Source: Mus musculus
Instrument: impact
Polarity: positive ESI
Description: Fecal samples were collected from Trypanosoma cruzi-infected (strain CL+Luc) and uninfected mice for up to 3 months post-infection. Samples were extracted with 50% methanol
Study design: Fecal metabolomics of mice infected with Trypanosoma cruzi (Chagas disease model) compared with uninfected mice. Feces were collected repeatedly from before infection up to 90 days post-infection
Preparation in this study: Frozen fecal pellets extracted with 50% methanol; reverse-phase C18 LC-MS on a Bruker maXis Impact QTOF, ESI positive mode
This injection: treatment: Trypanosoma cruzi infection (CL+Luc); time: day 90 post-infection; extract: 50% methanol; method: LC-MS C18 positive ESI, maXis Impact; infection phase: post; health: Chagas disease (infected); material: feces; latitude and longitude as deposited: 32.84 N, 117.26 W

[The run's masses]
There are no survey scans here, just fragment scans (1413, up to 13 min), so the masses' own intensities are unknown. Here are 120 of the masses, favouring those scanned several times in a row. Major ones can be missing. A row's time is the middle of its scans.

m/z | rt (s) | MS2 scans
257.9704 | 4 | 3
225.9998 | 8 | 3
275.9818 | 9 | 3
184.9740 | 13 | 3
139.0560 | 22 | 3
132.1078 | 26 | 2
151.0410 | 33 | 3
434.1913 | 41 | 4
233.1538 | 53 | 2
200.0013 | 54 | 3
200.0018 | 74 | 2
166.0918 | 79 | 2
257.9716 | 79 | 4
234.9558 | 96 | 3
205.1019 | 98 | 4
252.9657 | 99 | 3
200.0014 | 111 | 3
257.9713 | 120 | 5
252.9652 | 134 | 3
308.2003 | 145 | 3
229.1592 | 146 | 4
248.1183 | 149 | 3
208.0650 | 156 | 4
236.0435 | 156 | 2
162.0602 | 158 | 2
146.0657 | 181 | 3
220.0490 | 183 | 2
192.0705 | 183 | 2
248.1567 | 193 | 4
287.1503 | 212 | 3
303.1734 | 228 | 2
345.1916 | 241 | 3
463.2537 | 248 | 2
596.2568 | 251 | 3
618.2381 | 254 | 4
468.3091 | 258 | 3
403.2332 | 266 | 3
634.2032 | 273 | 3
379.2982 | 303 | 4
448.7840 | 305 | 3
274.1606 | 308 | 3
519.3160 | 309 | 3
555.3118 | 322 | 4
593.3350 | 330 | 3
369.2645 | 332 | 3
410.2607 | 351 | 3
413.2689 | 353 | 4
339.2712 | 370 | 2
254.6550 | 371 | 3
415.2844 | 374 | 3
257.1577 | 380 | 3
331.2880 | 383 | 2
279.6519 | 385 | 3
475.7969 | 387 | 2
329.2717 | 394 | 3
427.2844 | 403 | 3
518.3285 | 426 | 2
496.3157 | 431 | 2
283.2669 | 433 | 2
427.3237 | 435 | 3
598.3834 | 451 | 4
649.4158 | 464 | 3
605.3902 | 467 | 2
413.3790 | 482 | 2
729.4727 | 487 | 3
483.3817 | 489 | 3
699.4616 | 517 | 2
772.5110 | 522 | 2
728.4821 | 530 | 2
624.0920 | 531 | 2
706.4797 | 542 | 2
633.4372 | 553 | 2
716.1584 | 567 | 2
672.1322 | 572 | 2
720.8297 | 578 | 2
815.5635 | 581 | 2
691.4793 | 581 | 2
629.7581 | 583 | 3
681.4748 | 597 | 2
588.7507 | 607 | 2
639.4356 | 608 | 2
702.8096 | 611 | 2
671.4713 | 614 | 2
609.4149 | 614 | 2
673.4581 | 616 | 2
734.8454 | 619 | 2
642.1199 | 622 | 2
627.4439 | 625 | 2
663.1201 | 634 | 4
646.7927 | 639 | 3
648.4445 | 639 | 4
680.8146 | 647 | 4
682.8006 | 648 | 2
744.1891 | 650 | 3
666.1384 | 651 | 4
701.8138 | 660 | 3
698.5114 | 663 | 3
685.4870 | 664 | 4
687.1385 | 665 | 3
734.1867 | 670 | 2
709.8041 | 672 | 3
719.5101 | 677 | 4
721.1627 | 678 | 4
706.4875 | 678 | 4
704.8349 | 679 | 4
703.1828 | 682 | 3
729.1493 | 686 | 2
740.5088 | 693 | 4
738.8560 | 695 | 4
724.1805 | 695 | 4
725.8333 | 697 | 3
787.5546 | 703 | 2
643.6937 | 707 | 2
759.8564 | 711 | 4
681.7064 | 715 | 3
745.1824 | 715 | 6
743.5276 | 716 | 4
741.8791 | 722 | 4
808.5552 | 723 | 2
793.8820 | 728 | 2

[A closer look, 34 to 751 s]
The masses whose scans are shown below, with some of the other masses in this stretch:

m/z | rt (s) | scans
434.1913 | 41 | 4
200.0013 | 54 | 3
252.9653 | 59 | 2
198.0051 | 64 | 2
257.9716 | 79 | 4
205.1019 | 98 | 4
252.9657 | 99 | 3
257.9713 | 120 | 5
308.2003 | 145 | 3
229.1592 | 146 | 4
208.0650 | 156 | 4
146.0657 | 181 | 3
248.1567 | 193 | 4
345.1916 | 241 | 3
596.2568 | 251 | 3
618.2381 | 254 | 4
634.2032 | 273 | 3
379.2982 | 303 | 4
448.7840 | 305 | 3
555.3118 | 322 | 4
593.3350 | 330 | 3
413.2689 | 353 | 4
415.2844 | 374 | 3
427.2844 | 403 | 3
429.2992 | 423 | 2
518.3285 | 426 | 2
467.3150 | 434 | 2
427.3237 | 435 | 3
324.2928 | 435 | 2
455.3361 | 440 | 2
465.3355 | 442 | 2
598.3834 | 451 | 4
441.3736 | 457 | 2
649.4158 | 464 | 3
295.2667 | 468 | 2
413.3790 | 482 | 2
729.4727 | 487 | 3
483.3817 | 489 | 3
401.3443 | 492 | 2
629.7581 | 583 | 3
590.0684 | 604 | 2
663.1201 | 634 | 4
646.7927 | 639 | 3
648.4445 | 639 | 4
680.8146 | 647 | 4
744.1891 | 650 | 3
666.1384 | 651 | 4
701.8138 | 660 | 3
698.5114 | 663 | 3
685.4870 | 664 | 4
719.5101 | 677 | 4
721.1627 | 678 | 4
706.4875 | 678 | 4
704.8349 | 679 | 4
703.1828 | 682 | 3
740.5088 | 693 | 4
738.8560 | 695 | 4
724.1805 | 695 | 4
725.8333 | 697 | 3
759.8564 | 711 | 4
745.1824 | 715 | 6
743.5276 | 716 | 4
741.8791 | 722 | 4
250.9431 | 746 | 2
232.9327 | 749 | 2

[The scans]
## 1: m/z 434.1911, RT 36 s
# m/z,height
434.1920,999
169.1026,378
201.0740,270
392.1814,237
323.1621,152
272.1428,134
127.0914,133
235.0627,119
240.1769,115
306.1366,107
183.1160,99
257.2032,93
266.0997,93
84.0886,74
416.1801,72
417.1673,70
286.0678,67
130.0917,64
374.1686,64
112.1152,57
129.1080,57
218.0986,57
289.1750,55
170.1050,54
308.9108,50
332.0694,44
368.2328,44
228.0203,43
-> Mass differences fit NH3 to 417.1673, H2O to 416.1801, C2H2O to 392.1814, C2H4O2 to 374.1686. Ion C17H32N5O4S2+, likely [M+H]+ of C17H31N5O4S2; structure open. A better scan would help confirm this.

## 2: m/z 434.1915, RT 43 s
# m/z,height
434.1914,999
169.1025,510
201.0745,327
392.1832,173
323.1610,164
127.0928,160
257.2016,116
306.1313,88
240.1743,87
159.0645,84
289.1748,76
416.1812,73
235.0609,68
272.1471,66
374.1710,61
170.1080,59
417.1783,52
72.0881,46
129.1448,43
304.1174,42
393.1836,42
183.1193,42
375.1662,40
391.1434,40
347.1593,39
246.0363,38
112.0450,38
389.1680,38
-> Mass differences fit H2O to 416.1812, C2H2O to 392.1832, C2H4O2 to 374.1710. Ion C17H32N5O4S2+, likely [M+H]+ of C17H31N5O4S2; structure open. A better scan would help confirm this.

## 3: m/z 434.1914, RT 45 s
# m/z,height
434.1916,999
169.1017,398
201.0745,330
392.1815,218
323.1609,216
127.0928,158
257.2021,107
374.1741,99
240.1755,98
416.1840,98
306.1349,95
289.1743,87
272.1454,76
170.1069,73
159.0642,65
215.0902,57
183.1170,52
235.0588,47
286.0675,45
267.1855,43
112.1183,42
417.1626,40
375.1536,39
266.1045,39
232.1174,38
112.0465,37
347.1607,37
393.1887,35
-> Mass differences fit H2O to 416.1840, C2H2O to 392.1815. Fragments: 392.1815 C15H30N5O3S2+, 323.1609 C12H27N4O2S2+, 201.0745 C13H13S+, 169.1017 C13H13+. Ion C17H32N5O4S2+, likely [M+H]+ of C17H31N5O4S2; structure open.

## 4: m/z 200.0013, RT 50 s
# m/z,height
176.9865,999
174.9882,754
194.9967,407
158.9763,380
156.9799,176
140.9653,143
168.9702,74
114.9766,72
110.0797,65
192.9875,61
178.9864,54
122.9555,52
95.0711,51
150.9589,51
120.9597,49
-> Likely inorganic or metal-containing ion.

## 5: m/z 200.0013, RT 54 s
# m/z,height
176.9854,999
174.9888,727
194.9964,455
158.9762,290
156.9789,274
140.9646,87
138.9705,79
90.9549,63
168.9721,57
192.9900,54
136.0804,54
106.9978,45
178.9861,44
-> Likely inorganic or metal-containing ion.

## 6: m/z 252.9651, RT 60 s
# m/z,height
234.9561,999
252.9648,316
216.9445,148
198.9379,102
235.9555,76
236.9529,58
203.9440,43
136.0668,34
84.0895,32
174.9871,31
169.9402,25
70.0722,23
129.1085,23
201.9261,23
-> Likely inorganic or metal-containing ion.

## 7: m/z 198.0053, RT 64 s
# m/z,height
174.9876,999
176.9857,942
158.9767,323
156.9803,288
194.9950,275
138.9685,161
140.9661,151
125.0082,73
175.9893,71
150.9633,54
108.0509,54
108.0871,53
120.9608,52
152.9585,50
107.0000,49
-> Likely inorganic or metal-containing ion.

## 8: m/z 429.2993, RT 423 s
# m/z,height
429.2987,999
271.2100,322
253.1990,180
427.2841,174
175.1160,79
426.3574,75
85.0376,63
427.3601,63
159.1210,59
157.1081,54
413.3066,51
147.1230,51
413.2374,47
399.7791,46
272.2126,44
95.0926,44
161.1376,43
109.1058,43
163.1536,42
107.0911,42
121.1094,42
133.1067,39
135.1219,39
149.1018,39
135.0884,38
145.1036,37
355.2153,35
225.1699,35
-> Tentative composition C25H42NaO4+.

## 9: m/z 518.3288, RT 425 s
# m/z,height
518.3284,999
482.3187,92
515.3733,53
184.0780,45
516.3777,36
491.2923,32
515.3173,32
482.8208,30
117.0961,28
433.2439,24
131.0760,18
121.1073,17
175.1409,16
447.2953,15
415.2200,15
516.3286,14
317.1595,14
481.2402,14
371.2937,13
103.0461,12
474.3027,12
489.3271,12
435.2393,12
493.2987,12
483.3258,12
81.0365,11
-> Tentative composition C26H49NO7P+. A better scan would help confirm this.

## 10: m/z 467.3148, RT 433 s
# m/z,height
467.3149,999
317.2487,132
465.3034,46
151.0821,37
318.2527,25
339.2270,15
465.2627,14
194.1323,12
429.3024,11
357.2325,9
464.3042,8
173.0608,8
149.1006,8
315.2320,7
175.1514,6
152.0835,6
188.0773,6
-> Tentative composition C28H44NaO4+. A better scan would help confirm this.

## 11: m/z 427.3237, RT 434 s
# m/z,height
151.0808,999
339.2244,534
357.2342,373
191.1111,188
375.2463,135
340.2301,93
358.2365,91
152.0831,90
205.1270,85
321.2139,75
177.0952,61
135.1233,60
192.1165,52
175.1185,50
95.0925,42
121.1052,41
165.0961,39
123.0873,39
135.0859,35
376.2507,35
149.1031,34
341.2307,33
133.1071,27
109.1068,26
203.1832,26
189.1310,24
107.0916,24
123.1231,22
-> Ion C28H43O3+, likely [M+H]+ of C28H42O3; structure open. Some main peaks are unassigned, so the spectrum may be mixed.

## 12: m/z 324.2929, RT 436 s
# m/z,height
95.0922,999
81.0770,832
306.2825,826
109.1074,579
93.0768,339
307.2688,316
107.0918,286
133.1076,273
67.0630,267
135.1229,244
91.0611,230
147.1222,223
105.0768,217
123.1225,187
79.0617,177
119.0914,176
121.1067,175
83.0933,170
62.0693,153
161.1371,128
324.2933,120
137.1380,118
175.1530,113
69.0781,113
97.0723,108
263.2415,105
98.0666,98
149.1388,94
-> Mass differences fit NH3 to 307.2688, H2O to 306.2825. Tentative composition C20H38NO2+. A better scan would help confirm this. Some main peaks are unassigned, so the spectrum may be mixed.

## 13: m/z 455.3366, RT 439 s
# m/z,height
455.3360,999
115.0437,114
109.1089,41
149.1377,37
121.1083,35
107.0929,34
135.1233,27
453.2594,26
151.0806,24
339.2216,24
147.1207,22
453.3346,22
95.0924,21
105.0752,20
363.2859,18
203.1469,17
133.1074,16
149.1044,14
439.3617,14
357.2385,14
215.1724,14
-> Tentative composition C24H48NaO6+. A better scan would help confirm this.

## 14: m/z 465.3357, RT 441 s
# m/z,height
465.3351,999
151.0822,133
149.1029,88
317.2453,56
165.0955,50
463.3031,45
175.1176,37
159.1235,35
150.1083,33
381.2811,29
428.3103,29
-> Tentative composition C29H46NaO3+. This ion alone may not settle the call.

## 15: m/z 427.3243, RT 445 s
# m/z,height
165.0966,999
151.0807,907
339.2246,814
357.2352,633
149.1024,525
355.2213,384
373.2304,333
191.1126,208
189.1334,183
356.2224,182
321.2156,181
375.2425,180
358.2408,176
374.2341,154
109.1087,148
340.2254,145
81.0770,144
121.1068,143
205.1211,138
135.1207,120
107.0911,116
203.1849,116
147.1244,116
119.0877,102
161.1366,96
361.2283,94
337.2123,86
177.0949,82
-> Tentative composition C28H43O3+. A better scan would help confirm this. Some main peaks are unassigned, so the spectrum may be mixed.

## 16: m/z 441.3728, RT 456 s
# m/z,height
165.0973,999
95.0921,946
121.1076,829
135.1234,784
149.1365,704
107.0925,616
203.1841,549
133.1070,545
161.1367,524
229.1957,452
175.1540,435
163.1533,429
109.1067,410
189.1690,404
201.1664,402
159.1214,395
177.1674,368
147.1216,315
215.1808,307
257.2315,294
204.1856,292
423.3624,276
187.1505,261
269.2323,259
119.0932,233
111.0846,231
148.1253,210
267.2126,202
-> Mass differences fit H2O to 423.3624. Fragment formulas: 229.1957 C17H25+, 201.1664 C15H21+. Tentative composition C30H49O2+. Some main peaks are unassigned, so the spectrum may be mixed.

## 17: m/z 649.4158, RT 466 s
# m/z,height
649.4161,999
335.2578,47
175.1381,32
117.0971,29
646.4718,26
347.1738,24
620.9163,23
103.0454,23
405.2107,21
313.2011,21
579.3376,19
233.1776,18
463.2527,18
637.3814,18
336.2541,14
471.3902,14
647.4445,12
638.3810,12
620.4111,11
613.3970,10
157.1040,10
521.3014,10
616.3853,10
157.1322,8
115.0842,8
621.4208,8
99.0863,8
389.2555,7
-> Mass differences fit CO to 621.4208, 2 H2O to 613.3970. No formula scored well. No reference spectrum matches.

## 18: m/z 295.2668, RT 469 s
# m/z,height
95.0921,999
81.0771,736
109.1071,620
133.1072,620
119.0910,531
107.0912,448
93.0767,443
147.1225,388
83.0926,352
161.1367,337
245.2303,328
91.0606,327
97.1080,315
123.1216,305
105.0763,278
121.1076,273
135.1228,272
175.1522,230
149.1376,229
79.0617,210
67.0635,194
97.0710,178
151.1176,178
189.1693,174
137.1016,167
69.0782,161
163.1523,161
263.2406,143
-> Mass differences fit CH4O to 263.2406. Tentative composition C19H35O2+. Some main peaks are unassigned, so the spectrum may be mixed.

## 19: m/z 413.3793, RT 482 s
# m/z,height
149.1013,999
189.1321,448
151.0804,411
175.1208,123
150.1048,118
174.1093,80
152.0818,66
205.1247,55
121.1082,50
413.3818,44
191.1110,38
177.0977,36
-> Tentative composition C29H49O+. A better scan would help confirm this. Some main peaks are unassigned, so the spectrum may be mixed.

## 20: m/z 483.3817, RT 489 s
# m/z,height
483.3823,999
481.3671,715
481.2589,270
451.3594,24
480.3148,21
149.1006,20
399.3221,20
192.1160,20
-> Tentative composition C30H52NaO3+. A better scan would help confirm this.

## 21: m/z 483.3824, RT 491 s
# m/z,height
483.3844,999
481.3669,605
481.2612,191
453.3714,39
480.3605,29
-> Tentative composition C30H52NaO3+.

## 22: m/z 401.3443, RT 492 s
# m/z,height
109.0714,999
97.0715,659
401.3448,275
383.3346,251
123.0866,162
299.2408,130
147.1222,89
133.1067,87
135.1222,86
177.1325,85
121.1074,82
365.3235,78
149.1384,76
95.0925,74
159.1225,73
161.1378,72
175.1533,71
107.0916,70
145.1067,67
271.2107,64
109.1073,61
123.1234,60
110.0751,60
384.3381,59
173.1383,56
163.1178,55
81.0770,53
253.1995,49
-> Mass differences fit H2O to 383.3346. Fragment formulas: 383.3346 C27H43O+, 365.3235 C27H41+, 299.2408 C21H31O+. Ion C27H45O2+, likely [M+H]+ of C27H44O2; structure open. Some main peaks are unassigned, so the spectrum may be mixed.

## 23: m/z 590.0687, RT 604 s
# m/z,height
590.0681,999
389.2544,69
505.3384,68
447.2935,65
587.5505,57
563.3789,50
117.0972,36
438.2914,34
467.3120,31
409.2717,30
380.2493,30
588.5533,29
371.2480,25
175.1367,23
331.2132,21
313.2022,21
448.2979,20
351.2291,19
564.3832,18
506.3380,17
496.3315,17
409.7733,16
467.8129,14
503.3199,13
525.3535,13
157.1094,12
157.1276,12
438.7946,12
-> Likely inorganic or metal-containing ion. A better scan would help confirm this.

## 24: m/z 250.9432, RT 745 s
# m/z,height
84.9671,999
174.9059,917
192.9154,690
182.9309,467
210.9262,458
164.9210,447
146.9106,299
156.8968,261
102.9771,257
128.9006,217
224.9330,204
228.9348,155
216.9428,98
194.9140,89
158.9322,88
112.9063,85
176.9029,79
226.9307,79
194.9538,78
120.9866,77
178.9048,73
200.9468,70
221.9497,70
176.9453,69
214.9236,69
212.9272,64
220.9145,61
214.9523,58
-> Likely inorganic or metal-containing ion.

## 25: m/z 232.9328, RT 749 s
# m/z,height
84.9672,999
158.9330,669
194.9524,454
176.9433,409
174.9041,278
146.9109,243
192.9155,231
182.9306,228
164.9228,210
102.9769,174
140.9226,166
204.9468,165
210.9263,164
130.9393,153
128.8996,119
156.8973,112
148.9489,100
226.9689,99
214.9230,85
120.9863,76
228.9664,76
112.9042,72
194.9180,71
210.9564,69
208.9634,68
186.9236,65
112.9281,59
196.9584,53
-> Likely inorganic or metal-containing ion.

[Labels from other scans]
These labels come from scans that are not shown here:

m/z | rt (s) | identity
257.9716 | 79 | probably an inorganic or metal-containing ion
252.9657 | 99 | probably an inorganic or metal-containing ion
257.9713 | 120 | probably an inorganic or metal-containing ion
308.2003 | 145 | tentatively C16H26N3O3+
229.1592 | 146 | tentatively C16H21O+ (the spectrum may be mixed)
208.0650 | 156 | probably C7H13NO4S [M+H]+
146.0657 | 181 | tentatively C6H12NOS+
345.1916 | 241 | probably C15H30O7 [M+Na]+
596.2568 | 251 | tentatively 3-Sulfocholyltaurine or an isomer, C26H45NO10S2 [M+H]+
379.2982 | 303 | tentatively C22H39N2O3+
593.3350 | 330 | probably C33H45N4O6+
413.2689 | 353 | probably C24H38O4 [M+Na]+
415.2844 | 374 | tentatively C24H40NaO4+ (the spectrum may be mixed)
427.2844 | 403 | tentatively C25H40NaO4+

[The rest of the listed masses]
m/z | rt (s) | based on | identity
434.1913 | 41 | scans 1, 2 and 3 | probably C17H31N5O4S2 [M+H]+
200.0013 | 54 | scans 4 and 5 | probably an inorganic or metal-containing ion
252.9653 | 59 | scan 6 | probably an inorganic or metal-containing ion
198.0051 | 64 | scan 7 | probably an inorganic or metal-containing ion
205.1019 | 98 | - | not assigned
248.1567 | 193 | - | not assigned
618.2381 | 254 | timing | probably [M+Na]+ of the molecule that gives 596.2568 (tentatively 3-Sulfocholyltaurine or an isomer)
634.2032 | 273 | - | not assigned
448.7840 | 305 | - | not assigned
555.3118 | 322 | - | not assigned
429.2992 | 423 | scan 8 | tentatively C25H42NaO4+
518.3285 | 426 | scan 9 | tentatively C26H49NO7P+, in a PEG-type series, so probably a contaminant
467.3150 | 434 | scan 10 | tentatively C28H44NaO4+
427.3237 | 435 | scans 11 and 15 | probably C28H42O3 [M+H]+ (the spectrum may be mixed)
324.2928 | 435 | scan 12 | tentatively C20H38NO2+ (the spectrum may be mixed)
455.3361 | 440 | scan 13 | tentatively C24H48NaO6+
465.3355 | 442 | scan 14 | tentatively C29H46NaO3+
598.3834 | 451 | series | probably an ethoxylated polymer, in a series with steps of C2H4O
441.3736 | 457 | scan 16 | tentatively C30H49O2+ (the spectrum may be mixed)
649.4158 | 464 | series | probably an ethoxylated polymer, in a series with steps of C2H4O
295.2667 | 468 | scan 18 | tentatively C19H35O2+ (the spectrum may be mixed)
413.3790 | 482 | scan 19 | tentatively C29H49O+ (the spectrum may be mixed)
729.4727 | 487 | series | probably an ethoxylated polymer, in a series with steps of C2H4O
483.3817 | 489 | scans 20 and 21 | tentatively C30H52NaO3+
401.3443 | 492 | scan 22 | probably C27H44O2 [M+H]+ (the spectrum may be mixed)
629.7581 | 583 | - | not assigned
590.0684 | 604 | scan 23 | probably an inorganic or metal-containing ion
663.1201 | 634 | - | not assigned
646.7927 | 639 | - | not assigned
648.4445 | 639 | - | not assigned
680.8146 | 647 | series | probably an ethoxylated polymer, in a series with steps of C2H4O
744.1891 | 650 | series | probably an ethoxylated polymer, in a series with steps of C2H4O
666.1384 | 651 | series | probably an ethoxylated polymer, in a series with steps of C2H4O
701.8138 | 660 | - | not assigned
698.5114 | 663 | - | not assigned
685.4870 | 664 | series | probably an ethoxylated polymer, in a series with steps of C2H4O
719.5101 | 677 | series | probably an ethoxylated polymer, in a series with steps of C2H4O
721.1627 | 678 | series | probably an ethoxylated polymer, in a series with steps of C2H4O
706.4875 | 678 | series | probably an ethoxylated polymer, in a series with steps of C2H4O
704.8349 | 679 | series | probably an ethoxylated polymer, in a series with steps of C2H4O
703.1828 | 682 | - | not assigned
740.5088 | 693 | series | probably an ethoxylated polymer, in a series with steps of C2H4O
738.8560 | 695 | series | probably an ethoxylated polymer, in a series with steps of C2H4O
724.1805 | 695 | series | probably an ethoxylated polymer, in a series with steps of C2H4O
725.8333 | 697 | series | probably an ethoxylated polymer, in a series with steps of C2H4O
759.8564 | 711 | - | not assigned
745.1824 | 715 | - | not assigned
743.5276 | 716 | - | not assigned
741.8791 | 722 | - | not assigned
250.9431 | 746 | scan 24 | probably an inorganic or metal-containing ion
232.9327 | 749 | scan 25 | probably an inorganic or metal-containing ion

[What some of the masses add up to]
- At 251 s, 2 masses probably come from one molecule, tentatively 3-Sulfocholyltaurine or an isomer (C26H45NO10S2): 596.2568 [M+H]+ and 618.2381 [M+Na]+.